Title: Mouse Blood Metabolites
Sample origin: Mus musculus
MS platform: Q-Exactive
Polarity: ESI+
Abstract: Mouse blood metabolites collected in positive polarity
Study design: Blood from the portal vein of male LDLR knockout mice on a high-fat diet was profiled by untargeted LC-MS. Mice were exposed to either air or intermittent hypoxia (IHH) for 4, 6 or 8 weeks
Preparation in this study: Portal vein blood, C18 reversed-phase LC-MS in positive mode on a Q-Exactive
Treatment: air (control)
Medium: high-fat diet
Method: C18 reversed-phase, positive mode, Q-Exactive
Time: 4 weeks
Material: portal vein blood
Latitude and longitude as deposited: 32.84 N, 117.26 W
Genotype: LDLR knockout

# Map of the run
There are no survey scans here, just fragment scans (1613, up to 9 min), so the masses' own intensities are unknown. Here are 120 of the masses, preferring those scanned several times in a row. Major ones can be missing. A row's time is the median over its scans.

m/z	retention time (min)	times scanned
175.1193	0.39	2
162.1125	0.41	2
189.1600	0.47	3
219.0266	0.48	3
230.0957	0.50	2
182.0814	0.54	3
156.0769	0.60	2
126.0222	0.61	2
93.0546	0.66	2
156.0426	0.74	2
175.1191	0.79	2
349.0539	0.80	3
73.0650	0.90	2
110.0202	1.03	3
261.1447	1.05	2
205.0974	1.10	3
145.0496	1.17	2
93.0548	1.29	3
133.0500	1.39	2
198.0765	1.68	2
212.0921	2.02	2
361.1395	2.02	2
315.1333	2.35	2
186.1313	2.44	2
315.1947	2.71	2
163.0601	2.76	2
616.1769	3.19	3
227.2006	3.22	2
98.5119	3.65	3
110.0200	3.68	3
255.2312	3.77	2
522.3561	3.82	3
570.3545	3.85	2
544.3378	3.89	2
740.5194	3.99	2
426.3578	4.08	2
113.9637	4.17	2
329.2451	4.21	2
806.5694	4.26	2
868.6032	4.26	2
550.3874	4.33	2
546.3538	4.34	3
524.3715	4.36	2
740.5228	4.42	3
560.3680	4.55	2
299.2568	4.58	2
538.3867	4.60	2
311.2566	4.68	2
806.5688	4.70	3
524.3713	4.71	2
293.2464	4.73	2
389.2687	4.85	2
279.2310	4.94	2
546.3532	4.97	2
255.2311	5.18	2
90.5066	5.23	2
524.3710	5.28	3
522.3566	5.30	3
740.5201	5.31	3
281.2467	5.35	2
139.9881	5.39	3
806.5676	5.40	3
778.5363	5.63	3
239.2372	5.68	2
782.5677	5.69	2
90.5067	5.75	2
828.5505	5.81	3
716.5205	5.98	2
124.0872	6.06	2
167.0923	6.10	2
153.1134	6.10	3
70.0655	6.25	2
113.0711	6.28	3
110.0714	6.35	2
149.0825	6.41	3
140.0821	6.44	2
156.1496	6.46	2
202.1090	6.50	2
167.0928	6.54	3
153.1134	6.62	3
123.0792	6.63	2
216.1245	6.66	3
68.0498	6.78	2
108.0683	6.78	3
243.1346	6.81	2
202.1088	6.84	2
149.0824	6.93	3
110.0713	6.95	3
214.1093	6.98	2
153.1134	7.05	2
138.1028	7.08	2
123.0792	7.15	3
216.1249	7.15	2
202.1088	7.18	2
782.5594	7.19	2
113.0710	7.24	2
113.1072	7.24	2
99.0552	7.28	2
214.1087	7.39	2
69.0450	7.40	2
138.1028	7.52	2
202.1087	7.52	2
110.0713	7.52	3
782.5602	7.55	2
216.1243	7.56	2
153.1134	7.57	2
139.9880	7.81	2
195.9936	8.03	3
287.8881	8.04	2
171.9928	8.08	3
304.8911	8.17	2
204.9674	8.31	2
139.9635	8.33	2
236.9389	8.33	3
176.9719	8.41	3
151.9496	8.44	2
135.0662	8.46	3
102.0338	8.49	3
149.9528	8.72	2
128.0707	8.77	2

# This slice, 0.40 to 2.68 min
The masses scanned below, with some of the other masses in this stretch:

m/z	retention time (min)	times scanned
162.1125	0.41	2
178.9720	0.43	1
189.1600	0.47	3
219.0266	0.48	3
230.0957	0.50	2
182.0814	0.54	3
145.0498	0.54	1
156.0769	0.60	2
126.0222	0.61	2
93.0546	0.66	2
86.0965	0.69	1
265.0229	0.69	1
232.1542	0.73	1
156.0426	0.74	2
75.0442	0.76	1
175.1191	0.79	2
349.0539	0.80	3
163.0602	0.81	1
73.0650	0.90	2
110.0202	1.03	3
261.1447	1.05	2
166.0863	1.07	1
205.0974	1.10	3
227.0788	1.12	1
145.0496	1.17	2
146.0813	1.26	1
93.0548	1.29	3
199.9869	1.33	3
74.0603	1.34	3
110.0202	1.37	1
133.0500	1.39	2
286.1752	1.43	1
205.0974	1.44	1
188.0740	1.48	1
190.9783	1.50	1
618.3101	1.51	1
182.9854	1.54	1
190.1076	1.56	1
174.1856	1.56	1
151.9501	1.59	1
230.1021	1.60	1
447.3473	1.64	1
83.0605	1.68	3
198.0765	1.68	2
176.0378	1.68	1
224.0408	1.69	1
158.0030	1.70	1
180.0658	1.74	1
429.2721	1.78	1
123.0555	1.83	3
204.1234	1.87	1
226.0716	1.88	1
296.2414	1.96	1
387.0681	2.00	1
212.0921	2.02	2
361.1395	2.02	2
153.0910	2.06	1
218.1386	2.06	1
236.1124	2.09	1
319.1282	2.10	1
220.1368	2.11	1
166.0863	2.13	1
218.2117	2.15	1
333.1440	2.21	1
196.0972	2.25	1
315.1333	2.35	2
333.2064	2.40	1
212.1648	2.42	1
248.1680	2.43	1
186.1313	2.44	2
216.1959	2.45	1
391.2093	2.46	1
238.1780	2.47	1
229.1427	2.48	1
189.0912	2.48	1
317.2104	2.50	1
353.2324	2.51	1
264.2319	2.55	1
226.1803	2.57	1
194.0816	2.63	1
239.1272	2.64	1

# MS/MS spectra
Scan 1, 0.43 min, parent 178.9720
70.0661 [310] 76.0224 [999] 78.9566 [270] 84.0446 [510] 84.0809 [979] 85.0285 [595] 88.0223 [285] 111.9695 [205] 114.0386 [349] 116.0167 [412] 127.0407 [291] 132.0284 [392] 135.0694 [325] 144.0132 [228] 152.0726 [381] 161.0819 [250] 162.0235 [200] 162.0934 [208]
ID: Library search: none. No confident formula.

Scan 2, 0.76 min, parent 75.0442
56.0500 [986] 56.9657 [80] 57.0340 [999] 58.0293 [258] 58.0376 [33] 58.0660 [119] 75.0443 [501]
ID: Ion C3H7O2+, likely [M+H]+ of C3H6O2; structure open.

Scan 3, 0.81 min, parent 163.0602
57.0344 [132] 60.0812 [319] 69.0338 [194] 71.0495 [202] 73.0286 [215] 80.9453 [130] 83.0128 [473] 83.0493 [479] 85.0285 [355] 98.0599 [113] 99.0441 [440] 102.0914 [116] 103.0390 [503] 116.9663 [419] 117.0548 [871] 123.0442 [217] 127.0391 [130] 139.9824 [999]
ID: The ion is C6H11O5+. (p = 0.97).
Peak formulas, by exact mass:
  127.0391: C6H7O3+ (loss of 2 H2O)
  117.0548: C5H9O3+ (loss of CH2O2)
  103.0390: C4H7O3+ (loss of C2H4O2)
  99.0441: C5H7O2+ (loss of CH2O2 + H2O)
  85.0285: C4H5O2+ (loss of C2H6O3)
  83.0493: C5H7O+ (loss of CH4O4)
  83.0128: C4H3O2+
  73.0286: C3H5O2+ (loss of C3H6O3)
  71.0495: C4H7O+ (loss of C2H4O4)
  69.0338: C4H5O+ (loss of C2H6O4)
  57.0344: C3H5O+ (loss of C3H6O4)

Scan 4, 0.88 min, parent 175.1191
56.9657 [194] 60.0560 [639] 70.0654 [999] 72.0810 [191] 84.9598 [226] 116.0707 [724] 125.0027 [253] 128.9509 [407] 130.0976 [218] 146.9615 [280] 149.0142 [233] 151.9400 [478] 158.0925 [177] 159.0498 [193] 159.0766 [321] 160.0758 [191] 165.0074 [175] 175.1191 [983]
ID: [M+H]+ of C6H14N4O2, probably Arginine, NC(N)=NCCCC(N)C(=O)O. Much of the strong signal is not assigned to this ion.

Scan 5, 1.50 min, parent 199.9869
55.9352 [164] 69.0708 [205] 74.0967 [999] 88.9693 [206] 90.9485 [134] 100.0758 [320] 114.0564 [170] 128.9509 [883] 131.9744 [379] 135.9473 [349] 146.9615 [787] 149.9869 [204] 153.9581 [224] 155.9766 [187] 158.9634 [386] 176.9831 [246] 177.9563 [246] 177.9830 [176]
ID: Reads as inorganic or metal-containing ion. (p = 0.80)

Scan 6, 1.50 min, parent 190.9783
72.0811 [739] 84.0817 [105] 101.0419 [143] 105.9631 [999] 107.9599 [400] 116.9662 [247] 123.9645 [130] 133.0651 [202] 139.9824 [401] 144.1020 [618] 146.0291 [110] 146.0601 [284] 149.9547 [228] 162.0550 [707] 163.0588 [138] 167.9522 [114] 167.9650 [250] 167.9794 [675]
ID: Reads as inorganic or metal-containing ion. (p = 0.80)

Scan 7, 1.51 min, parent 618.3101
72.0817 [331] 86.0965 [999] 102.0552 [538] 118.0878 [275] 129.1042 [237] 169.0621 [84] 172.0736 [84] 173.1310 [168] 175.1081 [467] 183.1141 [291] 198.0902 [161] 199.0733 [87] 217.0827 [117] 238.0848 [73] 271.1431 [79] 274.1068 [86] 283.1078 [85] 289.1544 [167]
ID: Ion C25H44N7O11+, likely [M+H]+ of C25H43N7O11; structure open. (p = 0.72).
Peak formulas, by exact mass:
  289.1544: C16H21N2O3+
  283.1078: C16H15N2O3+
  271.1431: C16H19N2O2+
  199.0733: C9H7N6+
  183.1141: C9H15N2O2+
  175.1081: C7H15N2O3+
  169.0621: C7H9N2O3+
  102.0552: C4H8NO2+
  86.0965: C5H12N+
  72.0817: C4H10N+

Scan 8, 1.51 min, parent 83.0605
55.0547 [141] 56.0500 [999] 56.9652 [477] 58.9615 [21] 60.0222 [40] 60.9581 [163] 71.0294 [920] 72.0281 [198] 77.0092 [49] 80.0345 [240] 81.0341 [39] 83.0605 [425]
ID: Best ion formula, uncertain: C4H7N2+. This spectrum alone may not be enough to confirm it. Much of the strong signal is not assigned to this ion.

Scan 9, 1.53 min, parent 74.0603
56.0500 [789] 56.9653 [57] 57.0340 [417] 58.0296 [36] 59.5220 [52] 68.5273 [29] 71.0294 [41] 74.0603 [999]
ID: Ion C3H8NO+, likely [M+H]+ of C3H7NO; structure open. (p = 0.99).
Peak formulas, by exact mass:
  74.0603: C3H8NO+ precursor
  58.0296: C2H4NO+ (loss of CH4)
  57.0340: C3H5O+ (loss of NH3)
  56.0500: C3H6N+ (loss of H2O)
Possible structures for C3H7NO [M+H]+ (probability):
  39% Aminoacetone, CC(=O)CN
  4% Propanamide, CCC(N)=O
  3% 3-Aminopropanal, NCCC=O
  54% something else

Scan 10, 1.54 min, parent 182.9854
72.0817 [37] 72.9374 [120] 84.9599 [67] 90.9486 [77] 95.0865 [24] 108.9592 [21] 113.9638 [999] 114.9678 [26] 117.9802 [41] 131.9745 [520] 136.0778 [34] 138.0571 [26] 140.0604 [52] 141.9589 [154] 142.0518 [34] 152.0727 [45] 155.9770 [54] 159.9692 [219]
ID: Reads as inorganic or metal-containing ion. (p = 0.80)

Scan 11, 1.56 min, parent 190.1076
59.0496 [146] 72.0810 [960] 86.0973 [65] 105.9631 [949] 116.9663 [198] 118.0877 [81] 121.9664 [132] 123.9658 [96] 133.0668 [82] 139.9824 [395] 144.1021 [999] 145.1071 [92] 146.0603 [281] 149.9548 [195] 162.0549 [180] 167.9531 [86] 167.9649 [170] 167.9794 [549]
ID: The ion is C8H16NO4+. Much of the strong signal is not assigned to this ion.

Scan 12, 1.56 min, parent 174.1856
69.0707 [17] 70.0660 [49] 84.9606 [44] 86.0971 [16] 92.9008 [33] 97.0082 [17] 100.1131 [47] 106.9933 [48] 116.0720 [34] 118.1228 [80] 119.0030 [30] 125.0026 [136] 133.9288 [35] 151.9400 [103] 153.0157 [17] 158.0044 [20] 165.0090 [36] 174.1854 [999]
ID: The ion is C10H24NO+.

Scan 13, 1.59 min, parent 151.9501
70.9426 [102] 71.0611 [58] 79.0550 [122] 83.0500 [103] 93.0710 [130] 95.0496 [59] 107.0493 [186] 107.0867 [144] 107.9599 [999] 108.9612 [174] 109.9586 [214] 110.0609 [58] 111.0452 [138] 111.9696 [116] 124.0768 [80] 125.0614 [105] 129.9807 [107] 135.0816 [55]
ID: Reads as inorganic or metal-containing ion. (p = 0.80)

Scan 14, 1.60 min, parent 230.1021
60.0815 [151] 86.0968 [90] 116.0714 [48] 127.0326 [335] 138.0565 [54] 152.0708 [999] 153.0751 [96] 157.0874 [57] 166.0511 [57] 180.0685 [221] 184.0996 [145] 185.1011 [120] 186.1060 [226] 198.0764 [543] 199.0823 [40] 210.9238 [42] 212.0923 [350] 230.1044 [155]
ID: Ion C10H16NO5+, likely [M+H]+ of C10H15NO5; structure open. (p = 0.89).
Peak formulas, by exact mass:
  230.1044: C10H16NO5+ precursor
  212.0923: C10H14NO4+ (loss of H2O)
  198.0764: C9H12NO4+ (loss of CH4O)
  166.0511: C8H8NO3+
  152.0708: C8H10NO2+ (loss of C2H6O3)
  116.0714: C5H10NO2+ (loss of C5H6O3)
  86.0968: C5H12N+ (loss of C5H4O5)
  60.0815: C3H10N+ (loss of C7H6O5)

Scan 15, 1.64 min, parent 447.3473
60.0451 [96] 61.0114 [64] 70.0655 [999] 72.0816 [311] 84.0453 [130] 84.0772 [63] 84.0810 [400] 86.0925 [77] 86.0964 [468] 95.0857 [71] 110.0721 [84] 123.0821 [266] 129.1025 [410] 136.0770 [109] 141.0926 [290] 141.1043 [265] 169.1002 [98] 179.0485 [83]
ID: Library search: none. No confident formula. By mass alone: 95.0857 C7H11+, 86.0964 C5H12N+, 84.0810 C5H10N+, 84.0453 C4H6NO+, 72.0816 C4H10N+, 70.0655 C4H8N+, 60.0451 C2H6NO+.

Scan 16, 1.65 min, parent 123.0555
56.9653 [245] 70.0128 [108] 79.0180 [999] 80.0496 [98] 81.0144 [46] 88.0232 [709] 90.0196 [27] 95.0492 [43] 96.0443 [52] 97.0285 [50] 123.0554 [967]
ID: Ion C6H7N2O+, likely [M+H]+ of C6H6N2O; structure open.

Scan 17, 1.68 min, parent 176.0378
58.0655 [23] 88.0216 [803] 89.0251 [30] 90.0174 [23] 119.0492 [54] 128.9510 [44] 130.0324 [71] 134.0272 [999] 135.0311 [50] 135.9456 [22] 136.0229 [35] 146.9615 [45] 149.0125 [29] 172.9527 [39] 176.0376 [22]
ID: [M+H]+ of C6H9NO3S, probably CC(=O)N1CSCC1C(=O)O. (p = 0.77). Likely class: Carboxylic acids and derivatives.
Peak formulas, by exact mass:
  176.0376: C6H10NO3S+ precursor
  134.0272: C4H8NO2S+ (loss of C2H2O)
  130.0324: C5H8NOS+ (loss of CH2O2)
  88.0216: C3H6NS+ (loss of C3H4O3)
Possible structures for C6H9NO3S [M+H]+ (probability):
  77% CC(=O)N1CSCC1C(=O)O
  23% something else

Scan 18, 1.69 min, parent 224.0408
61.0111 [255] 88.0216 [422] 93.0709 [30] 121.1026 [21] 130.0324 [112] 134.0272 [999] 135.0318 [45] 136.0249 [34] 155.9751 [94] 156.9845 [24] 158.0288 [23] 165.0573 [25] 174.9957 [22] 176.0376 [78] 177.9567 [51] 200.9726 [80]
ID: Ion C7H14NO3S2+, likely [M+H]+ of C7H13NO3S2; structure open. (p = 0.86). Likely class: Carboxylic acids and derivatives.
Peak formulas, by exact mass:
  176.0376: C6H10NO3S+ (loss of CH4S)
  134.0272: C4H8NO2S+ (loss of C3H6OS)
  130.0324: C5H8NOS+ (loss of C2H6O2S)
  88.0216: C3H6NS+ (loss of C4H8O3S)
  61.0111: C2H5S+ (loss of C5H9NO3S)
Possible structures for C7H13NO3S2 [M+H]+ (probability):
  45% 2-acetamido-3-(methylsulfanylmethylsulfanyl)propanoic acid, CSCSCC(NC(C)=O)C(=O)O
  55% something else

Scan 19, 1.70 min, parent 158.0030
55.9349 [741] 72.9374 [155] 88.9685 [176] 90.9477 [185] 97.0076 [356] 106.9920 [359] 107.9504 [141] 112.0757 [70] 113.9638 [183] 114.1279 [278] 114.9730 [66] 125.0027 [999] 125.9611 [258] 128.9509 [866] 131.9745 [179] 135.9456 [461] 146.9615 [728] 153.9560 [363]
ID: Reads as inorganic or metal-containing ion. (p = 0.80)

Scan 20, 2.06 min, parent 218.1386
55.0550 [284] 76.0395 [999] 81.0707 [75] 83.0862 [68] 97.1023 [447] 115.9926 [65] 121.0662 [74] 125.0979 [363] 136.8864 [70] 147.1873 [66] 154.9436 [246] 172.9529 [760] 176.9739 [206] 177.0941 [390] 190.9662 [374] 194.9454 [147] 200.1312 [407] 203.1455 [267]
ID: The ion is C10H20NO4+. Much of the strong signal is not assigned to this ion.

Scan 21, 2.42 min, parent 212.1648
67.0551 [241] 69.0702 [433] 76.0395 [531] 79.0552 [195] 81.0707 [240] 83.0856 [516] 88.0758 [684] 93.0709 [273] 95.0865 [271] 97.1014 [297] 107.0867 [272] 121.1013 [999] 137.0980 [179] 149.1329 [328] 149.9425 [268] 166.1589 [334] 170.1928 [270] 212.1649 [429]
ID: The ion is C12H22NO2+. (p = 0.99).
Peak formulas, by exact mass:
  212.1649: C12H22NO2+ precursor
  166.1589: C11H20N+ (loss of CH2O2)
  149.1329: C11H17+ (loss of CH5NO2)
  121.1013: C9H13+ (loss of C3H9NO2)
  107.0867: C8H11+ (loss of C4H11NO2)
  97.1014: C7H13+ (loss of C5H9NO2)
  95.0865: C7H11+ (loss of C5H11NO2)
  93.0709: C7H9+ (loss of C5H13NO2)
  88.0758: C4H10NO+ (loss of C8H12O)
  83.0856: C6H11+ (loss of C6H11NO2)
  81.0707: C6H9+ (loss of C6H13NO2)
  79.0552: C6H7+ (loss of C6H15NO2)
  76.0395: C2H6NO2+ (loss of C10H16)
  69.0702: C5H9+ (loss of C7H13NO2)
  67.0551: C5H7+ (loss of C7H15NO2)
Possible structures for C12H21NO2 [M+H]+ (probability):
  10% azacyclotridecane-2,13-dione, O=C1CCCCCCCCCCC(=O)N1
  90% something else

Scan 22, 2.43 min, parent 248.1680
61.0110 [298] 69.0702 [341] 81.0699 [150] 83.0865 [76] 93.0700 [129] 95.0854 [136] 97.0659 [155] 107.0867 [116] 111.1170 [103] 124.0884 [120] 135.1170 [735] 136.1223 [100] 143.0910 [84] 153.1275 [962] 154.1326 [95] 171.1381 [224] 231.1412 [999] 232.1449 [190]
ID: The ion is C12H26NO2S+. (p = 0.98).
Peak formulas, by exact mass:
  231.1412: C12H23O2S+ (loss of NH3)
  171.1381: C10H19O2+ (loss of C2H7NS)
  153.1275: C10H17O+
  135.1170: C10H15+
  111.1170: C8H15+ (loss of C4H11NO2S)
  107.0867: C8H11+
  97.0659: C6H9O+
  95.0854: C7H11+
  93.0700: C7H9+
  83.0865: C6H11+ (loss of C6H15NO2S)
  81.0699: C6H9+
  69.0702: C5H9+ (loss of C7H17NO2S)
  61.0110: C2H5S+ (loss of C10H21NO2)

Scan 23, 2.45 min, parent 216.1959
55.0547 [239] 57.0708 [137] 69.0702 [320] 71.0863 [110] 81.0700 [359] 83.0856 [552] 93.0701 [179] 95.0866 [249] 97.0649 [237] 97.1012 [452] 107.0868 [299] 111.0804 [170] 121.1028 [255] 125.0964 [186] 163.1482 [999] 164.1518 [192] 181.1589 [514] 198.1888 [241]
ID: The ion is C12H26NO2+. (p = 1.00). Likely class: Fatty Acyls.
Peak formulas, by exact mass:
  181.1589: C12H21O+ (loss of H2O + NH3)
  163.1482: C12H19+ (loss of 2 H2O + NH3)
  111.0804: C7H11O+
  97.1012: C7H13+ (loss of C5H13NO2)
  97.0649: C6H9O+
  95.0866: C7H11+
  93.0701: C7H9+
  83.0856: C6H11+ (loss of C6H15NO2)
  81.0700: C6H9+
  71.0863: C5H11+ (loss of C7H15NO2)
  69.0702: C5H9+ (loss of C7H17NO2)
  57.0708: C4H9+ (loss of C8H17NO2)
  55.0547: C4H7+ (loss of C8H19NO2)

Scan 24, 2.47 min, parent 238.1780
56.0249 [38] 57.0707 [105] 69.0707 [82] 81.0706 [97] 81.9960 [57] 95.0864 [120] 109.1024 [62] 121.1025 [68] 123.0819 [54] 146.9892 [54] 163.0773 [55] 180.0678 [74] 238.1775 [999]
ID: The ion is C12H25NNaO2+. This ion alone may not settle the call. (p = 0.98).
Peak formulas, by exact mass:
  238.1775: C12H25NNaO2+ precursor
  109.1024: C8H13+
  95.0864: C7H11+
  81.0706: C6H9+
  69.0707: C5H9+ (loss of C7H16NNaO2)
  57.0707: C4H9+ (loss of C8H16NNaO2)

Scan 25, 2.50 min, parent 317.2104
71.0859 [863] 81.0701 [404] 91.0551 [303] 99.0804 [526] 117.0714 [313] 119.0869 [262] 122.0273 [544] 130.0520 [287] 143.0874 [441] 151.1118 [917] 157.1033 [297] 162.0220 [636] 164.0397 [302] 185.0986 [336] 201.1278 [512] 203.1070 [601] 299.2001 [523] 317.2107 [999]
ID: The ion is C20H29O3+. May be an in-source fragment. (p = 1.00).
Peak formulas, by exact mass:
  317.2107: C20H29O3+ precursor
  299.2001: C20H27O2+ (loss of H2O)
  203.1070: C13H15O2+ (loss of C7H14O)
  201.1278: C14H17O+ (loss of C6H12O2)
  151.1118: C10H15O+ (loss of C10H14O2)
  99.0804: C6H11O+
  91.0551: C7H7+
  81.0701: C6H9+
  71.0859: C5H11+

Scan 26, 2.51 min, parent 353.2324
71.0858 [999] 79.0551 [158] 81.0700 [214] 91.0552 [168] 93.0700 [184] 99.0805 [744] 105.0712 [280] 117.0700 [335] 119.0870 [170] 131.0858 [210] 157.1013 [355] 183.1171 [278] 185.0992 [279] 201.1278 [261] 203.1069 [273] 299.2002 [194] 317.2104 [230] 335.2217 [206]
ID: Ion C20H33O5+, likely [M+H]+ of C20H32O5; structure open. (p = 0.82).
Peak formulas, by exact mass:
  335.2217: C20H31O4+ (loss of H2O)
  317.2104: C20H29O3+ (loss of 2 H2O)
  299.2002: C20H27O2+ (loss of 3 H2O)
  183.1171: C14H15+
  157.1013: C12H13+
  131.0858: C10H11+
  117.0700: C9H9+
  99.0805: C6H11O+
  93.0700: C7H9+
  91.0552: C7H7+
  81.0700: C6H9+
  79.0551: C6H7+
  71.0858: C5H11+

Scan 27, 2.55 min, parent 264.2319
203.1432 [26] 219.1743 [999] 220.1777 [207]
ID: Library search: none. Ranked ion formulas (unconfirmed): C17H30NO+, score 0.43. Mass differences fit C2H7N to 219.1743.

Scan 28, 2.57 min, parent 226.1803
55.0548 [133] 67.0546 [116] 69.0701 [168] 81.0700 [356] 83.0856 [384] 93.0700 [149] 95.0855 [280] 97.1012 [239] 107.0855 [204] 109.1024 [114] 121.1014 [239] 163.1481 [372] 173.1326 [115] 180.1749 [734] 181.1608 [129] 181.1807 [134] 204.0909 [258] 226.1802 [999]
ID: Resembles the [M+H-H2O]+ spectrum of FA 13:1;O2 (m/z 227.1642); the precursor differs by +HN -O. That gives C13H24NO2+. Treat the relationship as a lead only.
Peak formulas, by exact mass:
  226.1802: C13H24NO2+ precursor
  180.1749: C12H22N+ (loss of CH2O2)
  163.1481: C12H19+ (loss of CH5NO2)
  121.1014: C9H13+ (loss of C4H11NO2)
  107.0855: C8H11+ (loss of C5H13NO2)
  97.1012: C7H13+ (loss of C6H11NO2)
  95.0855: C7H11+ (loss of C6H13NO2)
  93.0700: C7H9+ (loss of C6H15NO2)
  83.0856: C6H11+ (loss of C7H13NO2)
  81.0700: C6H9+ (loss of C7H15NO2)
  69.0701: C5H9+ (loss of C8H15NO2)
  67.0546: C5H7+ (loss of C8H17NO2)
  55.0548: C4H7+ (loss of C9H17NO2)

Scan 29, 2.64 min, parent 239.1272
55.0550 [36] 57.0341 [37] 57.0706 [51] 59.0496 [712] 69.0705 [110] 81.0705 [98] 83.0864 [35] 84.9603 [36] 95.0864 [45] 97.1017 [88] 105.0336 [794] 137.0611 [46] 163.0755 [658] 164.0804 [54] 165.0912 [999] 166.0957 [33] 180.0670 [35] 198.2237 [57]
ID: Ion C13H19O4+, likely [M+H]+ of C13H18O4; structure open. (p = 0.92). Likely class: Benzene and substituted derivatives.
Peak formulas, by exact mass:
  165.0912: C10H13O2+ (loss of C3H6O2)
  163.0755: C10H11O2+ (loss of C3H8O2)
  105.0336: C7H5O+ (loss of C6H14O3)
  97.1017: C7H13+ (loss of C6H6O4)
  95.0864: C7H11+ (loss of C6H8O4)
  81.0705: C6H9+ (loss of C7H10O4)
  69.0705: C5H9+ (loss of C8H10O4)
  59.0496: C3H7O+ (loss of C10H12O3)
  57.0706: C4H9+ (loss of C9H10O4)

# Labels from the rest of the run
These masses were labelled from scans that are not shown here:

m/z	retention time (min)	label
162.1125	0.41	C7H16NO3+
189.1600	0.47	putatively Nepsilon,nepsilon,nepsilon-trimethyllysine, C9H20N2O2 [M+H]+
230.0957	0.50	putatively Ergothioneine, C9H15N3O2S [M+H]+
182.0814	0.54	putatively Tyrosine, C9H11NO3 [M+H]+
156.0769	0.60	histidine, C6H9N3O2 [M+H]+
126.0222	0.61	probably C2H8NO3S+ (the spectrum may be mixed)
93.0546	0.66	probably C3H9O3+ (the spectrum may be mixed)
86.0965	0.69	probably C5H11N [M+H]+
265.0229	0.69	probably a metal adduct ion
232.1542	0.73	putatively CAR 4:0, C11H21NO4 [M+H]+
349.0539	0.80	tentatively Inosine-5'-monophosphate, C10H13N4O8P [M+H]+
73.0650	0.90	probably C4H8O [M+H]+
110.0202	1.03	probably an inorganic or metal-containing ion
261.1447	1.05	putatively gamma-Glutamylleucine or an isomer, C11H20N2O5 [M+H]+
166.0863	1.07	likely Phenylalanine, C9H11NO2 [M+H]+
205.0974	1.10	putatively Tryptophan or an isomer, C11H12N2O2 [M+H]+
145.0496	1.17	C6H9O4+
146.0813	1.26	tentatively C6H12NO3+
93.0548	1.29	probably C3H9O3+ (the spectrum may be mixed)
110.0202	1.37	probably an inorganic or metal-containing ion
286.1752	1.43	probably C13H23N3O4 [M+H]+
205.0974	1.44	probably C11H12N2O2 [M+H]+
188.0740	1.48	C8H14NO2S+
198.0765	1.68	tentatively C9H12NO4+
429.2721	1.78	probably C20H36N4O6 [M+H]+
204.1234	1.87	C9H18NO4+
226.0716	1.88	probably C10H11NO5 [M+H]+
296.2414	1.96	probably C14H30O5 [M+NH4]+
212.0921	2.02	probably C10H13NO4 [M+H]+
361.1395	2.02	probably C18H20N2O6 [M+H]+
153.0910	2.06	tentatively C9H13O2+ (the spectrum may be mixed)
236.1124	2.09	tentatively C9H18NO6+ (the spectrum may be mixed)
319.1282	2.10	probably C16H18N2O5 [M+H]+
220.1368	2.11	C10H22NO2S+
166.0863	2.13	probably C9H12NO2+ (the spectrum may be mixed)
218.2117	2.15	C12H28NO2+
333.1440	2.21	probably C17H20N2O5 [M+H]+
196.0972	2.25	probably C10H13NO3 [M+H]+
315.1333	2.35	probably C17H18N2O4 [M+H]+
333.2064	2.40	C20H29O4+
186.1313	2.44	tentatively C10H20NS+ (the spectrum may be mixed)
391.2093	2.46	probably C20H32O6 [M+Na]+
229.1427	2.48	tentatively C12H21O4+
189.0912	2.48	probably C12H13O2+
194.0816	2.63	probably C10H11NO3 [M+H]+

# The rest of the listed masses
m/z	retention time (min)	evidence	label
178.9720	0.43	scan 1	unassigned
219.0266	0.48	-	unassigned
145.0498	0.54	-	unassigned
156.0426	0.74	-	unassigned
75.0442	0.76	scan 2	probably C3H6O2 [M+H]+
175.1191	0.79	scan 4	likely Arginine, C6H14N4O2 [M+H]+ (the spectrum may be mixed)
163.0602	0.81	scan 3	C6H11O5+
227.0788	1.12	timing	probably [M+Na]+ of the molecule that gives 205.0974 (putatively Tryptophan or an isomer)
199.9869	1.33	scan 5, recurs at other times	probably an inorganic or metal-containing ion (perhaps background, or a peak's tail)
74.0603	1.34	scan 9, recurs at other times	probably C3H7NO [M+H]+ (perhaps background, or a peak's tail)
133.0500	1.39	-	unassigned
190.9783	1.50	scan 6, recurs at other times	probably an inorganic or metal-containing ion (perhaps background, or a peak's tail)
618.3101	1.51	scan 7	probably C25H43N7O11 [M+H]+
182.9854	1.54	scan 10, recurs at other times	probably an inorganic or metal-containing ion (perhaps background, or a peak's tail)
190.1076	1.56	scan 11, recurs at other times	probably C8H16NO4+ (the spectrum may be mixed) (perhaps background, or a peak's tail)
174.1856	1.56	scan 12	probably C10H24NO+
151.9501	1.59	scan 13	probably an inorganic or metal-containing ion
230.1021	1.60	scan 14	probably C10H15NO5 [M+H]+
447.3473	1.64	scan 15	unassigned
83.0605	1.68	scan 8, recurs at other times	tentatively C4H7N2+ (the spectrum may be mixed) (perhaps background, or a peak's tail)
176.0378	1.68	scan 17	likely CC(=O)N1CSCC1C(=O)O, C6H9NO3S [M+H]+
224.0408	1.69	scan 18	probably C7H13NO3S2 [M+H]+
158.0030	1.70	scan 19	probably an inorganic or metal-containing ion
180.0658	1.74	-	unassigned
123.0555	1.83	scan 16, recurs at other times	probably C6H6N2O [M+H]+ (perhaps background, or a peak's tail)
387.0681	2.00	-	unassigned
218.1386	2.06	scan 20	probably C10H20NO4+ (the spectrum may be mixed)
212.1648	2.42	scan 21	C12H22NO2+
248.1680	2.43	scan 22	C12H26NO2S+
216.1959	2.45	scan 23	C12H26NO2+
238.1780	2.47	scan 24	probably C12H25NNaO2+
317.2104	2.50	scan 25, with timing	probably [M+H-2H2O]+ of the molecule that gives 353.2324 (C20H32O5)
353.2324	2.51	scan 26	probably C20H32O5 [M+H]+
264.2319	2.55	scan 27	unassigned
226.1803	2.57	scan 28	C13H24NO2+
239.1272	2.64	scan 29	probably C13H18O4 [M+H]+

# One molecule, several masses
- At 1.10 min, 2 masses probably come from one molecule, putatively Tryptophan or an isomer (C11H12N2O2): 205.0974 [M+H]+ and 227.0788 [M+Na]+.
- At 2.51 min, 2 masses probably come from one molecule, C20H32O5: 353.2324 [M+H]+ and 317.2104 [M+H-2H2O]+.